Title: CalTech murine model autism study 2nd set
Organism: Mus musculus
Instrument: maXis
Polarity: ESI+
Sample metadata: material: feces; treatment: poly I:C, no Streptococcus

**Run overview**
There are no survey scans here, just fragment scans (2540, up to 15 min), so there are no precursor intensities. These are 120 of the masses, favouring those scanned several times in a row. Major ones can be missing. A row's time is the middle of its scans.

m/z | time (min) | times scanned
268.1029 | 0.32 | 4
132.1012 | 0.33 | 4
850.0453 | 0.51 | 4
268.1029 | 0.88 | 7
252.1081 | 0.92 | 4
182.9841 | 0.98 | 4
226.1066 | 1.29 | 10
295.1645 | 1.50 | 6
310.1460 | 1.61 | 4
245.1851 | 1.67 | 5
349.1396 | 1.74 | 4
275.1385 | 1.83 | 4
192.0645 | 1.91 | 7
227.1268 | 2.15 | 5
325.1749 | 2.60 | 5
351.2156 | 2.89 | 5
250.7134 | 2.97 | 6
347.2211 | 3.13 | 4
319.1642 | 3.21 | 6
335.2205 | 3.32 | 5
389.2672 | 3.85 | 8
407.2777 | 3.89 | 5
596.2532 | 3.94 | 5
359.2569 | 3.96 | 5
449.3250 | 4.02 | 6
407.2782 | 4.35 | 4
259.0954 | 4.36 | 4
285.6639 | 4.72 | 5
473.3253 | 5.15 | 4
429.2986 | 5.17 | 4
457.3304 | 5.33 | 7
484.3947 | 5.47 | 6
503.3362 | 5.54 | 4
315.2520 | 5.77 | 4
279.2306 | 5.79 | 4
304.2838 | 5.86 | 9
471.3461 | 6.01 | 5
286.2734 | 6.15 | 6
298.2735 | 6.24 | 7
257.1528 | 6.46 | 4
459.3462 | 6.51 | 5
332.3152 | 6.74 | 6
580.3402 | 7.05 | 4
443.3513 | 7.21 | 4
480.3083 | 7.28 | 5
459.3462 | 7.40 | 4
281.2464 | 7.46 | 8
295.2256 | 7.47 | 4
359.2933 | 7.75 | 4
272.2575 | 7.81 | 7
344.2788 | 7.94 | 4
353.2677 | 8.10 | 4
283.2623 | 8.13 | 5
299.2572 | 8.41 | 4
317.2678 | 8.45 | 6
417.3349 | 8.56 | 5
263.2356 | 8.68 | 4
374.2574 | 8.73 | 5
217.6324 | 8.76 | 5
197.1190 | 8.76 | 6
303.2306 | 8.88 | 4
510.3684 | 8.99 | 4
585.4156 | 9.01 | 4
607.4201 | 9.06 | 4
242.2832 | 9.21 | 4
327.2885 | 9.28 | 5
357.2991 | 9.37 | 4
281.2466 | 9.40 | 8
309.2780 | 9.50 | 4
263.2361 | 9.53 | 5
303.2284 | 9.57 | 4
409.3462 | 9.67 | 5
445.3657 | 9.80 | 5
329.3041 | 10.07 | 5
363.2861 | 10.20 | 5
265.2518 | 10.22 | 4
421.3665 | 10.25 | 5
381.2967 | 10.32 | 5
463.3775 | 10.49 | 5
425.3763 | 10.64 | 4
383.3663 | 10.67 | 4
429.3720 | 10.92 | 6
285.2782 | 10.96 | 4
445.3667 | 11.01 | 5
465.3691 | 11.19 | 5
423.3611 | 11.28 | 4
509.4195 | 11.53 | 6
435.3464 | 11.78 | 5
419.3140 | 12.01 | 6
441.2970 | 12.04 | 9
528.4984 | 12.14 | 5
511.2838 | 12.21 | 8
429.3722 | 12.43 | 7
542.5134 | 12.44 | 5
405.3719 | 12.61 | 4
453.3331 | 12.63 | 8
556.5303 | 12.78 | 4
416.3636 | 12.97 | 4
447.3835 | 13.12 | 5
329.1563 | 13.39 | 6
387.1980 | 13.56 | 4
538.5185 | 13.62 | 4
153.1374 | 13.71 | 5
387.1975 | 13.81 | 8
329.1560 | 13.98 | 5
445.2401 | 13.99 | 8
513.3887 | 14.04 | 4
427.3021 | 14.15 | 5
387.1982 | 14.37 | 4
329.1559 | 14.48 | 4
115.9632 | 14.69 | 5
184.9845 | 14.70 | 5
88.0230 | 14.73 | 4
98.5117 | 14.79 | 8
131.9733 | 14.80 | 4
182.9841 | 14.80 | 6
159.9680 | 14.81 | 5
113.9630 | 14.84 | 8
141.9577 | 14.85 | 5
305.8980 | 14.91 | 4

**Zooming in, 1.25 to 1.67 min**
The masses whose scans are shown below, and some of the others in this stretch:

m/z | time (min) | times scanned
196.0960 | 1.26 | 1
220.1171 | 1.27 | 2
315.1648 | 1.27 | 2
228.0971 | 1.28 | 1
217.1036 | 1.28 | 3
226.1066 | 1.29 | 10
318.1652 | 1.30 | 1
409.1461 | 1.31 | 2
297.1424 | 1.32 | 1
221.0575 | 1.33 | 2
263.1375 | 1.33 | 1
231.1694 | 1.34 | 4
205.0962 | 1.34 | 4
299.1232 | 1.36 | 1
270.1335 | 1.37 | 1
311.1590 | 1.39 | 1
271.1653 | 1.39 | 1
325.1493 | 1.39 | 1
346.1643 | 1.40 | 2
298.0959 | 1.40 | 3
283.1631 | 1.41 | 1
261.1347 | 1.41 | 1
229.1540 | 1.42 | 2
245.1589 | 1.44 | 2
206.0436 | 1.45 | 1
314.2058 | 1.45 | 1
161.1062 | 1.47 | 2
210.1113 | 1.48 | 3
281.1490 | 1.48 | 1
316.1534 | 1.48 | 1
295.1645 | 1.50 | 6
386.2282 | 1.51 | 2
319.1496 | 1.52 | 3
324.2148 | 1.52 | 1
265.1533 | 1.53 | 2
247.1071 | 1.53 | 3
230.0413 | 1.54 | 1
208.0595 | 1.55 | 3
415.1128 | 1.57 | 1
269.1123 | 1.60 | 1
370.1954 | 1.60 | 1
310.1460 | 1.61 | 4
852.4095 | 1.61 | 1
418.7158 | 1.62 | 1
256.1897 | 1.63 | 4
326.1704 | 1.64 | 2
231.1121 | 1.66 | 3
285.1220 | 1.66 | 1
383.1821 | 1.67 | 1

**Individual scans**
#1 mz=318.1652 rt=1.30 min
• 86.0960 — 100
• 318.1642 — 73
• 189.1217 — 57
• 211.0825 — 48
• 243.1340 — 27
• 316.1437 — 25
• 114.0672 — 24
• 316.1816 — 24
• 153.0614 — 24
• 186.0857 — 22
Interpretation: Tentative composition C13H24N3O6+. This spectrum alone may not be enough to confirm it. Estimated probability 0.73.
Assigned peaks:
- 86.0960 = C5H12N+
- 186.0857 = C7H12N3O3+
- 189.1217 = C8H17N2O3+
- 211.0825 = C10H13NO4+•
- 318.1642 = C13H24N3O6+ precursor

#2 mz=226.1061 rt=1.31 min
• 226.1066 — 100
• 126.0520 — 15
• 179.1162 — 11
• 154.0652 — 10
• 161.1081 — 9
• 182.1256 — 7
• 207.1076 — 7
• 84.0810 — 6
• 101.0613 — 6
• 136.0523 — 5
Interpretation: Tentative composition C11H16NO4+. A better scan would help confirm this.

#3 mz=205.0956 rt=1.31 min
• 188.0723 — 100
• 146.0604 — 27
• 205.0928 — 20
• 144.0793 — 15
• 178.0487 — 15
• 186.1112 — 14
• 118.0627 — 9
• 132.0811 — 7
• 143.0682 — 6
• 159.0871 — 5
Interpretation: Ion formula C11H13N2O2+; adduct and structure open. A better scan would help confirm this.

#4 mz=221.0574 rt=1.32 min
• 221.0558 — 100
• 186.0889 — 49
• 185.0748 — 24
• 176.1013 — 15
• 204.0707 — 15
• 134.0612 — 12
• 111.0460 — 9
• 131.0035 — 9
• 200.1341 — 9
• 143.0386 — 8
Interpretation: Unassigned.

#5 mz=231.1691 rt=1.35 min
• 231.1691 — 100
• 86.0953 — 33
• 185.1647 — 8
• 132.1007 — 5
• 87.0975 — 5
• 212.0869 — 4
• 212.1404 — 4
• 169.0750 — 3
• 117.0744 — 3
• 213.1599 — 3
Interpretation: Likely formula C11H22N2O3 ([M+H]+, ion C11H23N2O3+). Estimated probability 0.82. Class: Carboxylic acids and derivatives.
Assigned peaks:
- 86.0953 = C5H12N+
- 132.1007 = C6H14NO2+ (C5H9NO lost)
- 185.1647 = C10H21N2O+ (CH2O2 lost)
- 231.1691 = C11H23N2O3+ precursor

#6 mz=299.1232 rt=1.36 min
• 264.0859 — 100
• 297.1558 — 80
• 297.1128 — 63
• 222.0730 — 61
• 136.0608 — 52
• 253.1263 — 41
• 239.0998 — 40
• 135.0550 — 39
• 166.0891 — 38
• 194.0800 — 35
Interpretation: Mass differences fit H2O + NH3 to 264.0859. Fragments with one fitting formula: 136.0608 C5H6N5+.

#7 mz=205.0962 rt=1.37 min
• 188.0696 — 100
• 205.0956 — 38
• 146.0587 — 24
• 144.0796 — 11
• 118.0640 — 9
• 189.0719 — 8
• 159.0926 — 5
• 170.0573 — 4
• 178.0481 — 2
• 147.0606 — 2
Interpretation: Level 2: Tryptophan | C11H12N2O2 | [M+H]+ | NC(Cc1c[nH]c2ccccc12)C(=O)O The isomer O=C(O)CNCc1c[nH]c2ccccc12 fits about as well.
Assigned peaks:
- 118.0640 = C8H8N+ (C3H5NO2 lost)
- 144.0796 = C10H10N+ (CH3NO2 lost)
- 146.0587 = C9H8NO+ (C2H5NO lost)
- 188.0696 = C11H10NO2+ (NH3 lost)
- 205.0956 = C11H13N2O2+ precursor

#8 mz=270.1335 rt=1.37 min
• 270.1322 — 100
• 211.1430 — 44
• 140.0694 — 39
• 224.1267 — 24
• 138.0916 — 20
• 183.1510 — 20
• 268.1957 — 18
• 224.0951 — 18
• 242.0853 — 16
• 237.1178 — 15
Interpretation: Mass differences fit CH2O2 to 224.1267, C5H8O4 to 138.0916.

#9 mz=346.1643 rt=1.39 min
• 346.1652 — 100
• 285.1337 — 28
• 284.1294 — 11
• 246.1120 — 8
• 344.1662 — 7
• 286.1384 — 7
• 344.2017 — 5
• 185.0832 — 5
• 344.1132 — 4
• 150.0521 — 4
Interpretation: Tentative composition C19H24NO5+.

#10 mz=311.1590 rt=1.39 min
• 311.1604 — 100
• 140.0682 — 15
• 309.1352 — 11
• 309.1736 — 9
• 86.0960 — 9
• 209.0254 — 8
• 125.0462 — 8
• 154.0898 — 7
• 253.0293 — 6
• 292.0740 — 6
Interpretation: Tentative composition C15H23N2O5+. This spectrum alone may not be enough to confirm it.

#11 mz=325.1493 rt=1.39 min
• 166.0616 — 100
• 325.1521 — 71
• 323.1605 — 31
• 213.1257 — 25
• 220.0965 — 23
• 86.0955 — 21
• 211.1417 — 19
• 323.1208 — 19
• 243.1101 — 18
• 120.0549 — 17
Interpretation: Fragments with one fitting formula: 120.0549 C6H6N3+, 86.0955 C5H12N+.

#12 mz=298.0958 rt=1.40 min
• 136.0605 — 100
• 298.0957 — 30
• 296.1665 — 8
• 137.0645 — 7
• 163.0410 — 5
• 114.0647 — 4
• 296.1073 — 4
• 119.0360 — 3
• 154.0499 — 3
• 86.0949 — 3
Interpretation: [M+H]+ of C11H15N5O3S; a weak lead is 5'-methylthioadenosine, CSCC1OC(n2cnc3c(N)ncnc32)C(O)C1O or something close to it. Estimated probability 0.61.
Assigned peaks:
- 136.0605 = C5H6N5+
- 163.0410 = C6H11O3S+
- 298.0957 = C11H16N5O3S+ precursor
Chance of each structure for C11H15N5O3S [M+H]+:
- 0.36 5'-methylthioadenosine, CSCC1OC(n2cnc3c(N)ncnc32)C(O)C1O
- 0.64 none of these

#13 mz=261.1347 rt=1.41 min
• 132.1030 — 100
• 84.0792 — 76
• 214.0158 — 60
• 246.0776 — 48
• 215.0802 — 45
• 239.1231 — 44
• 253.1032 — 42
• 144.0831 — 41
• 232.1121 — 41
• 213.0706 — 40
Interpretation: Unknown.

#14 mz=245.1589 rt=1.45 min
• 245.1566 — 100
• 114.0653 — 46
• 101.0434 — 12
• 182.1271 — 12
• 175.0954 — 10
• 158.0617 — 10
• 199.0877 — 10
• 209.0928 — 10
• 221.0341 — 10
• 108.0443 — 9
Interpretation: Fragments with one fitting formula: 114.0653 C4H8N3O+.

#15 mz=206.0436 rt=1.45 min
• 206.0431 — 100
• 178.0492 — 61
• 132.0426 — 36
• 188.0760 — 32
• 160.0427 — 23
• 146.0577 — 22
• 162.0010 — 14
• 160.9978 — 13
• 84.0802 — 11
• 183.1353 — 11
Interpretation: Ion formula C10H8NO4+; adduct and structure open. A better scan would help confirm this.

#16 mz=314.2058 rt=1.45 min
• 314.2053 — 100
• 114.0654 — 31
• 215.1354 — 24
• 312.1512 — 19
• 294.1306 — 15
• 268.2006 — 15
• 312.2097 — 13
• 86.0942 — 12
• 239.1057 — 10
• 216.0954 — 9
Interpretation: Mass differences fit CH2O2 to 268.2006. Fragments with one fitting formula: 114.0654 C4H8N3O+.

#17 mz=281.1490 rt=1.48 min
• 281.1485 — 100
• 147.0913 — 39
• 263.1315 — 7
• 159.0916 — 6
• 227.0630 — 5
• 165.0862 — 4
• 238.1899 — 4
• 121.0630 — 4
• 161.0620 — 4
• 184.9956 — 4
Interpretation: [M+H]+ of C14H20N2O4; a weak lead is Tyrosyl-Valine, CC(C)C(NC(=O)C(N)Cc1ccc(O)cc1)C(=O)O or something close to it. A better scan would help confirm this. Estimated probability 0.66.
Assigned peaks:
- 147.0913 = C9H11N2+
- 159.0916 = C10H11N2+
- 165.0862 = C5H13N2O4+
- 281.1485 = C14H21N2O4+ precursor
Chance of each structure for C14H20N2O4 [M+H]+:
- 0.18 Tyrosyl-Valine, CC(C)C(NC(=O)C(N)Cc1ccc(O)cc1)C(=O)O
- 0.03 CCCC(NC(=O)C(N)Cc1ccc(O)cc1)C(=O)O (in silico)
- 0.79 none of these

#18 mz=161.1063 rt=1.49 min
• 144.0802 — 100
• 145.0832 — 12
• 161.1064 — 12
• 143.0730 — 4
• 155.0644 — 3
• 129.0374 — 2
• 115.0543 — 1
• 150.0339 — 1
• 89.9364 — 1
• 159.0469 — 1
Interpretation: Likely formula C10H12N2 ([M+H]+, ion C10H13N2+). Estimated probability 0.97.
Assigned peaks:
- 144.0802 = C10H10N+ (NH3 lost)
- 161.1064 = C10H13N2+ precursor
Chance of each structure for C10H12N2 [M+H]+:
- 0.20 Tryptamine, NCCc1c[nH]c2ccccc12
- 0.80 none of these

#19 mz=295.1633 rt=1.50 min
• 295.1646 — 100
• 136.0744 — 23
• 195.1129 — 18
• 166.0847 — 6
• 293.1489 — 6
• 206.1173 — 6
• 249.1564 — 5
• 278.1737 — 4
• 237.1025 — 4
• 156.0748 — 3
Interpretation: Tentative composition C15H23N2O4+. A better scan would help confirm this.

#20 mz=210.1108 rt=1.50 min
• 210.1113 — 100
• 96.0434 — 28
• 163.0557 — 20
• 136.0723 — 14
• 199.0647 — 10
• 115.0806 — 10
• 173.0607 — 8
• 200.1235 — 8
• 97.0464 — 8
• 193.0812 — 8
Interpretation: Tentative composition C11H16NO3+. A better scan would help confirm this.

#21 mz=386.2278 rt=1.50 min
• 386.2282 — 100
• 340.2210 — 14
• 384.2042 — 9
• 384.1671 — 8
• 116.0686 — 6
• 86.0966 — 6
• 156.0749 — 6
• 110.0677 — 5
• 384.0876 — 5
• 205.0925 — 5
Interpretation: Mass differences fit CH2O2 to 340.2210. Fragments with one fitting formula: 86.0966 C5H12N+.

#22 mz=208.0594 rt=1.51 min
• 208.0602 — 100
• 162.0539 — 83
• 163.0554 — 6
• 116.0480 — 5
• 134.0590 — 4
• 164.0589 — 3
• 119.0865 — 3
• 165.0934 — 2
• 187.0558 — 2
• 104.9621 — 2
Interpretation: Likely formula C10H9NO4 ([M+H]+, ion C10H10NO4+). A better scan would help confirm this. Estimated probability 0.91.
Assigned peaks:
- 116.0480 = C8H6N+ (C2H4O4 lost)
- 134.0590 = C8H8NO+ (C2H2O3 lost)
- 162.0539 = C9H8NO2+ (CH2O2 lost)
- 208.0602 = C10H10NO4+ precursor
Chance of each structure for C10H9NO4 [M+H]+:
- 0.07 2-(6-hydroxy-2-oxo-1,3-dihydroindol-3-yl)acetic acid, O=C(O)CC1C(=O)Nc2cc(O)ccc21
- 0.06 2-(7-hydroxy-2-oxo-1,3-dihydroindol-3-yl)acetic acid, O=C(O)CC1C(=O)Nc2c(O)cccc21
- 0.04 2-(5-hydroxy-2-oxo-1,3-dihydroindol-3-yl)acetic acid, O=C(O)CC1C(=O)Nc2ccc(O)cc21 (in silico)
- 0.83 none of these

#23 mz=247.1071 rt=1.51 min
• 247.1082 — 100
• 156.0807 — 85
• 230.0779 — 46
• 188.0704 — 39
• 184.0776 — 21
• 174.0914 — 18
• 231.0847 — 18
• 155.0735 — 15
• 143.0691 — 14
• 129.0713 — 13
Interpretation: Not annotated.

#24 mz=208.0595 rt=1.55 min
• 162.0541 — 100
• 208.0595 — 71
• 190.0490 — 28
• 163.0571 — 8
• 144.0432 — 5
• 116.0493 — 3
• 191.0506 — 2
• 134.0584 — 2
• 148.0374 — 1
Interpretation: Ion formula C10H10NO4+; adduct and structure open. Estimated probability 1.00.
Assigned peaks:
- 144.0432 = C9H6NO+ (CH2O2 + H2O lost)
- 162.0541 = C9H8NO2+ (CH2O2 lost)
- 190.0490 = C10H8NO3+ (H2O lost)
- 208.0595 = C10H10NO4+ precursor

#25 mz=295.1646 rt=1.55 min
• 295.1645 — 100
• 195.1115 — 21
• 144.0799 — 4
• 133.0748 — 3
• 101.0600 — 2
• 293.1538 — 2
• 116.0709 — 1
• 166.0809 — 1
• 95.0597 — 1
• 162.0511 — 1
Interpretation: Likely formula C15H22N2O4 ([M+H]+, ion C15H23N2O4+). Estimated probability 0.84.
Assigned peaks:
- 95.0597 = C5H7N2+
- 101.0600 = C5H9O2+
- 116.0709 = C5H10NO2+
- 133.0748 = C8H9N2+
- 144.0799 = C10H10N+
- 195.1115 = C10H15N2O2+
- 295.1645 = C15H23N2O4+ precursor

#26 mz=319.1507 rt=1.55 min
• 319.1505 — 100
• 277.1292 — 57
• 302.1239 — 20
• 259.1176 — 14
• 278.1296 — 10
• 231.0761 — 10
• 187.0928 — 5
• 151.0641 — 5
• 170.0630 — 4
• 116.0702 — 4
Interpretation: Tentative composition C14H19N6O3+. Estimated probability 0.59.
Assigned peaks:
- 116.0702 = C5H10NO2+
- 231.0761 = C12H11N2O3+ (C2H8N4 lost)
- 259.1176 = C13H15N4O2+ (CH4N2O lost)
- 277.1292 = C13H17N4O3+ (CH2N2 lost)
- 302.1239 = C14H16N5O3+ (NH3 lost)
- 319.1505 = C14H19N6O3+ precursor

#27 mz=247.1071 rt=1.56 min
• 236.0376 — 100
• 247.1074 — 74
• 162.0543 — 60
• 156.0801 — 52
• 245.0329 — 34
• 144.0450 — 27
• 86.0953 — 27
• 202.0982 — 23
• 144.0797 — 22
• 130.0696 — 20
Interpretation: Likely formula C13H14N2O3 ([M+H]+, ion C13H15N2O3+).

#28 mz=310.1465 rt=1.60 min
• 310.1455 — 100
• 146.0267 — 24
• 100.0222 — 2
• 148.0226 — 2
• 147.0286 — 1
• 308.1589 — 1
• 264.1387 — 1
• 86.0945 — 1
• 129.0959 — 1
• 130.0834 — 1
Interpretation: Ranked ion formulas (unconfirmed): C16H24NO3S+, score 0.10.

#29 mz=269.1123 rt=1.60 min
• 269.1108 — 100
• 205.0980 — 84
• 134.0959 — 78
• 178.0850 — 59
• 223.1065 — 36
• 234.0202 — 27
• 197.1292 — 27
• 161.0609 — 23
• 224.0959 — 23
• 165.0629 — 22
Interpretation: Mass differences fit CH2O2 to 223.1065. Fragments with one fitting formula: 134.0959 C9H12N+.

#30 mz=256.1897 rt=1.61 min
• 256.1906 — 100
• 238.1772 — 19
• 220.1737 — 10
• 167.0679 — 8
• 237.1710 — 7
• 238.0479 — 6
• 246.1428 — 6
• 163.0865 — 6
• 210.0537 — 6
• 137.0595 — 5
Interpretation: Ion formula C14H26NO3+; adduct and structure open. A better scan would help confirm this.

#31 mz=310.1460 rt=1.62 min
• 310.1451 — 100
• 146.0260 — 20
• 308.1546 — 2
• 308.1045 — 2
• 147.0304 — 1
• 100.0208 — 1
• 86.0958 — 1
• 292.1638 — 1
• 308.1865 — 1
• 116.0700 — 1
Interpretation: Tentative composition C16H24NO3S+. Estimated probability 0.51.
Assigned peaks:
- 86.0958 = C5H12N+
- 100.0208 = C4H6NS+
- 146.0260 = C5H8NO2S+
- 310.1451 = C16H24NO3S+ precursor
Chance of each structure for C16H23NO3S [M+H]+:
- 0.15 CCC(C)(C)c1ccc(OCC2NC(C(=O)O)CS2)cc1
- 0.06 Cc1ccc(C(C)(C)C)c(OCC2NC(C(=O)O)CS2)c1
- 0.79 none of these

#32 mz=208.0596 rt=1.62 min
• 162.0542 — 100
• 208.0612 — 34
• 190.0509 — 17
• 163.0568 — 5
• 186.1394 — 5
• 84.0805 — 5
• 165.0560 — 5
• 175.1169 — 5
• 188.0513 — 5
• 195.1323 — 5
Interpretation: Likely formula C10H9NO4 ([M+H]+, ion C10H10NO4+). Estimated probability 0.76.
Assigned peaks:
- 162.0542 = C9H8NO2+ (CH2O2 lost)
- 208.0612 = C10H10NO4+ precursor

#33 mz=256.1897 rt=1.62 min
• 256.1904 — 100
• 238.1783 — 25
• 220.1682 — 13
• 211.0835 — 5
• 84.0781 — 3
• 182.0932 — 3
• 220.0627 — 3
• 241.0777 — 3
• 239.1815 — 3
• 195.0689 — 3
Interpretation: Tentative composition C14H26NO3+. Estimated probability 0.87.
Assigned peaks:
- 182.0932 = C10H14O3+•
- 220.1682 = C14H22NO+ (2 H2O lost)
- 238.1783 = C14H24NO2+ (H2O lost)
- 256.1904 = C14H26NO3+ precursor

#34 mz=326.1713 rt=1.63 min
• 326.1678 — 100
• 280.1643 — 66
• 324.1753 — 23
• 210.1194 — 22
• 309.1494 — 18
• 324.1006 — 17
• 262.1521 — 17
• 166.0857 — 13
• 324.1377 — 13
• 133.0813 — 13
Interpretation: Mass differences fit CH2O2 to 280.1643. Fragments with one fitting formula: 166.0857 C9H12NO2+.

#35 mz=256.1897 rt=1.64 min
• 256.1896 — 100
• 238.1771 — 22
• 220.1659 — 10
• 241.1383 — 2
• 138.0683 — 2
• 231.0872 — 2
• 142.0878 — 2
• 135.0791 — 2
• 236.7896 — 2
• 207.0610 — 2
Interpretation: Ion formula C14H26NO3+; adduct and structure open. A better scan would help confirm this.

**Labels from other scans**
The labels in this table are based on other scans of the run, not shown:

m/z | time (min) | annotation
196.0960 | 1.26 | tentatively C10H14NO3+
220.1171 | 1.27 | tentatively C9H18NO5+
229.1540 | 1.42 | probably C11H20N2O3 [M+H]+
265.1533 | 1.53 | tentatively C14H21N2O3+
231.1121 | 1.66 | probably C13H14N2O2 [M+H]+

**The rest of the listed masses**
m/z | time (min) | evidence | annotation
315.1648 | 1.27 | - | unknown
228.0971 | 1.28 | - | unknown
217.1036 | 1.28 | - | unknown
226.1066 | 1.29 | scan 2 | tentatively C11H16NO4+
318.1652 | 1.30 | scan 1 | tentatively C13H24N3O6+
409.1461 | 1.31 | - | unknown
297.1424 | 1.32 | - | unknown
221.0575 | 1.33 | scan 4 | unknown
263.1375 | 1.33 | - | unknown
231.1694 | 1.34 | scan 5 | probably C11H22N2O3 [M+H]+
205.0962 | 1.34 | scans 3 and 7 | putatively Tryptophan or an isomer, C11H12N2O2 [M+H]+
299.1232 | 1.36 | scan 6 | unknown
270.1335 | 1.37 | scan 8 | unknown
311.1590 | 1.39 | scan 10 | tentatively C15H23N2O5+
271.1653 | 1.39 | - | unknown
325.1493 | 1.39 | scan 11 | unknown
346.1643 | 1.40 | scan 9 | tentatively C19H24NO5+
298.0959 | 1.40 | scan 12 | tentatively 5'-methylthioadenosine or an isomer, C11H15N5O3S [M+H]+
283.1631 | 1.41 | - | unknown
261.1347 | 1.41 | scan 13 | unknown
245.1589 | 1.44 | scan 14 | unknown
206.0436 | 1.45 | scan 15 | probably C10H8NO4+
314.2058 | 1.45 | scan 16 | unknown
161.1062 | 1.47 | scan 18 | probably C10H12N2 [M+H]+
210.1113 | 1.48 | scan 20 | tentatively C11H16NO3+
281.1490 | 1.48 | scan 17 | tentatively Tyrosyl-Valine or an isomer, C14H20N2O4 [M+H]+
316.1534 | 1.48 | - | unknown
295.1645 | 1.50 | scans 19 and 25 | probably C15H22N2O4 [M+H]+
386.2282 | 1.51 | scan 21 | unknown
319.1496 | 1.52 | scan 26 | tentatively C14H19N6O3+
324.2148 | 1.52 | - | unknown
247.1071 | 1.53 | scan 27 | probably C13H14N2O3 [M+H]+
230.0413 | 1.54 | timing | probably [M+Na]+ of the molecule that gives 208.0595 (C10H9NO4)
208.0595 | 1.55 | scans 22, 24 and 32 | probably C10H9NO4 [M+H]+
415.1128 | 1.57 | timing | probably [2M+H]+ of the molecule that gives 208.0595 (C10H9NO4)
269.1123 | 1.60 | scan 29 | unknown
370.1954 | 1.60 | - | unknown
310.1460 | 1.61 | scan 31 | tentatively C16H24NO3S+
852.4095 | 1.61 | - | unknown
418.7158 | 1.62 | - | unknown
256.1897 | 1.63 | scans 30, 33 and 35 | probably C14H26NO3+
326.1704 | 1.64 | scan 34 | unknown
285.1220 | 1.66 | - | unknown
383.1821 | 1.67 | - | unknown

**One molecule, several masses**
- At 1.55 min, 3 masses probably come from one molecule, C10H9NO4: 208.0595 [M+H]+, 230.0413 [M+Na]+ and 415.1128 [2M+H]+.